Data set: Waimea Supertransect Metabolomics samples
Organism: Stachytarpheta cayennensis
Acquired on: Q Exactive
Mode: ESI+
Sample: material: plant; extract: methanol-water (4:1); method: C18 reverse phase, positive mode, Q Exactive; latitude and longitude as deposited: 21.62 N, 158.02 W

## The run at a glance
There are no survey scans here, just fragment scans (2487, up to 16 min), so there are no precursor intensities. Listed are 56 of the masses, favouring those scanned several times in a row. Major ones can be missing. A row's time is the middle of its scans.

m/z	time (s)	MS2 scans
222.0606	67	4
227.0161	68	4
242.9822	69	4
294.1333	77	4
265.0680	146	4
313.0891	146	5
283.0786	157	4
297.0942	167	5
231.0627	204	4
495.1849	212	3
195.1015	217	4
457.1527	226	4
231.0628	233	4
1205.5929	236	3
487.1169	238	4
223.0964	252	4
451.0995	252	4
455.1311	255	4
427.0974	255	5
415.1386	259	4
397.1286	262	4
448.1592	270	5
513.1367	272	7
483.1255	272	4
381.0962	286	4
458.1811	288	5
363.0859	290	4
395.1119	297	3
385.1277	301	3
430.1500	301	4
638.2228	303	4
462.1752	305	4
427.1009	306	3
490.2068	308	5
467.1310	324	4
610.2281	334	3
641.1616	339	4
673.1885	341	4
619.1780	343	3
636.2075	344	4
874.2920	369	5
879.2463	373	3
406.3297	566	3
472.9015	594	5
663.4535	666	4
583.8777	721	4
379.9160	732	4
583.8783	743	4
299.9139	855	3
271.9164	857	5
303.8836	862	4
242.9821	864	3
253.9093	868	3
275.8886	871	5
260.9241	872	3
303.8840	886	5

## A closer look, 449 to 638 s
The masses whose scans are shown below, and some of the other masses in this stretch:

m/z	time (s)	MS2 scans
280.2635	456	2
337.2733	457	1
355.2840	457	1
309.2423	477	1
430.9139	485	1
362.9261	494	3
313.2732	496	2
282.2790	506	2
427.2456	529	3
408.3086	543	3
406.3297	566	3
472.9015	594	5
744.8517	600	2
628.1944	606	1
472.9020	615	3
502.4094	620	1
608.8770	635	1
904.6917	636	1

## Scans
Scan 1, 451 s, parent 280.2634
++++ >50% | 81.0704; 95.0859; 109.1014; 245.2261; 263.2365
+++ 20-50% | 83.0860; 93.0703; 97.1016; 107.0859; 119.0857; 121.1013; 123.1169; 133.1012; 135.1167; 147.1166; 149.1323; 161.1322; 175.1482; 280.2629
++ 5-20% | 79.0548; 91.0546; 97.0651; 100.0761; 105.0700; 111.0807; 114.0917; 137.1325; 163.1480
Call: Probably FA 18:2 amide, C18H33NO, as [M+H]+. (p = 0.79).
Peak assignments: 79.0548 C6H7+ | 81.0704 C6H9+ | 83.0860 C6H11+ | 91.0546 C7H7+ | 93.0703 C7H9+ | 95.0859 C7H11+ | 97.0651 C6H9O+ | 97.1016 C7H13+ | 100.0761 C5H10NO+ | 105.0700 C8H9+ | 107.0859 C8H11+ | 109.1014 C8H13+ | 111.0807 C7H11O+ | 114.0917 C6H12NO+ | 119.0857 C9H11+ | 121.1013 C9H13+ | 123.1169 C9H15+ | 133.1012 C10H13+ | 135.1167 C10H15+ | 137.1325 C10H17+ | 147.1166 C11H15+ | 149.1323 C11H17+ | 163.1480 C12H19+ | 245.2261 C18H29+ (loss of H2O + NH3) | 280.2629 precursor

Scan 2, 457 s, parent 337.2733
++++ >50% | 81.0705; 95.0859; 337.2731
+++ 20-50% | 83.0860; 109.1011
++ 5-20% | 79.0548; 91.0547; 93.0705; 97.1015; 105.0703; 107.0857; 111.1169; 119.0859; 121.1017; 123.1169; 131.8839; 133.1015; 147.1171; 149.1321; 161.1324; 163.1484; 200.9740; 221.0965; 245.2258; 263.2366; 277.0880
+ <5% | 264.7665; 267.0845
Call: C21H37O3+; most likely C21H38O4 as [M+H-H2O]+. No structure assigned. (p = 0.86).
Peak assignments: 79.0548 C6H7+ | 81.0705 C6H9+ | 83.0860 C6H11+ | 91.0547 C7H7+ | 93.0705 C7H9+ | 95.0859 C7H11+ | 97.1015 C7H13+ | 105.0703 C8H9+ | 107.0857 C8H11+ | 109.1011 C8H13+ | 111.1169 C8H15+ | 119.0859 C9H11+ | 121.1017 C9H13+ | 123.1169 C9H15+ | 133.1015 C10H13+ | 147.1171 C11H15+ | 149.1321 C11H17+ | 161.1324 C12H17+ | 163.1484 C12H19+ | 263.2366 C18H31O+ (loss of C3H6O2) | 337.2731 precursor

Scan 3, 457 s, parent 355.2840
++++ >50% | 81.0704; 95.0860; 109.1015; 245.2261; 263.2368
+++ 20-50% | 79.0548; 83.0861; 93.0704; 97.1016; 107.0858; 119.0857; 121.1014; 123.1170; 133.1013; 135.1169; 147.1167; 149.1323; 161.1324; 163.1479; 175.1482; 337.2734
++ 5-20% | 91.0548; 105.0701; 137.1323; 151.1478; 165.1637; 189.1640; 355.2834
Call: Comes out with scan 2, and together they fit one molecule, C21H38O4, as [M+H-H2O]+ there and [M+H]+ here. So this ion is probably C21H39O4+.
Peak assignments: 79.0548 C6H7+ | 81.0704 C6H9+ | 83.0861 C6H11+ | 91.0548 C7H7+ | 93.0704 C7H9+ | 95.0860 C7H11+ | 97.1016 C7H13+ | 105.0701 C8H9+ | 107.0858 C8H11+ | 109.1015 C8H13+ | 119.0857 C9H11+ | 121.1014 C9H13+ | 123.1170 C9H15+ | 133.1013 C10H13+ | 135.1169 C10H15+ | 137.1323 C10H17+ | 147.1167 C11H15+ | 149.1323 C11H17+ | 151.1478 C11H19+ | 161.1324 C12H17+ | 163.1479 C12H19+ | 165.1637 C12H21+ | 175.1482 C13H19+ | 189.1640 C14H21+ | 245.2261 C18H29+ | 263.2368 C18H31O+ (loss of C3H8O3) | 355.2834 precursor

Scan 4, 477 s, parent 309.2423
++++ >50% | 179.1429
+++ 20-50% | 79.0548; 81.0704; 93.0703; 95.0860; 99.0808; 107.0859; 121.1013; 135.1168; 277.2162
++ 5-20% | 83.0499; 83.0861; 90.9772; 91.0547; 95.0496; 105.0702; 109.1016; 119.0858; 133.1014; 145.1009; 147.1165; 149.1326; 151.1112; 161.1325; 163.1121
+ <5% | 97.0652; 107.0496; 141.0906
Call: A weak lead: FA 18:3;O methyl ester, C19H32O3, [M+H]+. (p = 0.64).
Peak assignments: 79.0548 C6H7+ | 81.0704 C6H9+ | 83.0499 C5H7O+ | 83.0861 C6H11+ | 91.0547 C7H7+ | 93.0703 C7H9+ | 95.0496 C6H7O+ | 95.0860 C7H11+ | 97.0652 C6H9O+ | 99.0808 C6H11O+ | 105.0702 C8H9+ | 107.0496 C7H7O+ | 107.0859 C8H11+ | 109.1016 C8H13+ | 119.0858 C9H11+ | 121.1013 C9H13+ | 133.1014 C10H13+ | 135.1168 C10H15+ | 141.0906 C8H13O2+ | 145.1009 C11H13+ | 147.1165 C11H15+ | 149.1326 C11H17+ | 151.1112 C10H15O+ | 161.1325 C12H17+ | 163.1121 C11H15O+ | 179.1429 C12H19O+ | 277.2162 C18H29O2+ (loss of CH4O)

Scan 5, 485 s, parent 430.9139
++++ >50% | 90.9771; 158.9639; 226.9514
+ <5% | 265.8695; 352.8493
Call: Reads as salt cluster ion. (p = 0.84)

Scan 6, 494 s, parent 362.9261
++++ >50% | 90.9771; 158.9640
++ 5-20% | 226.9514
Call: Reads as salt cluster ion. (p = 0.94)

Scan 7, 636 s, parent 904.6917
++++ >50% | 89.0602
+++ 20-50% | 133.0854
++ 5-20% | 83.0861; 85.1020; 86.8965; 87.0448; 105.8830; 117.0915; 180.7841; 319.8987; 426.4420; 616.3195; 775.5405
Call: C46H98NO15+; most likely C46H94O15 as [M+NH4]+. No structure assigned. (p = 0.84).
Structure candidates for C46H94O15 [M+NH4]+, most likely first: CCCCCCCCCCCCCCCCCCOCCOCCOCCOCCOCCOCCOCCOCCOCCOCCOCCOCCOCCOCCO (48%) | not listed (52%)
Peak assignments: 83.0861 C6H11+ | 85.1020 C6H13+ | 87.0448 C4H7O2+ | 89.0602 C4H9O2+ | 117.0915 C6H13O2+ | 133.0854 C6H13O3+

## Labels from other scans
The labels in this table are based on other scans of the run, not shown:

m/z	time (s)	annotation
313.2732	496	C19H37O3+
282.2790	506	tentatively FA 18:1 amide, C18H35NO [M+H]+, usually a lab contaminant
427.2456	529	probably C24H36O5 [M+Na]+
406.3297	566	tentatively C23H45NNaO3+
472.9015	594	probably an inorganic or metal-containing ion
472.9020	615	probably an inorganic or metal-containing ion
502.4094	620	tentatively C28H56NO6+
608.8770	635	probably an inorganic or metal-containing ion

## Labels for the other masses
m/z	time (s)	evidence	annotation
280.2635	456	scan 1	likely FA 18:2 amide, C18H33NO [M+H]+
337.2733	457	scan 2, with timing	probably [M+H-H2O]+ of the molecule that gives 355.2840 (C21H38O4)
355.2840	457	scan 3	probably C21H38O4 [M+H]+
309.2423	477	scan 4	tentatively FA 18:3;O methyl ester, C19H32O3 [M+H]+
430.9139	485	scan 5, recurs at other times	probably a salt cluster ion (perhaps background, or a peak's tail)
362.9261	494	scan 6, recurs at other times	probably a salt cluster ion (perhaps background, or a peak's tail)
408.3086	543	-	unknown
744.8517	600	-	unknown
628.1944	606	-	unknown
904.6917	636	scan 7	probably C46H94O15 [M+NH4]+

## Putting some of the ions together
- At 457 s, 2 masses probably come from one molecule, C21H38O4: 355.2840 [M+H]+ and 337.2733 [M+H-H2O]+.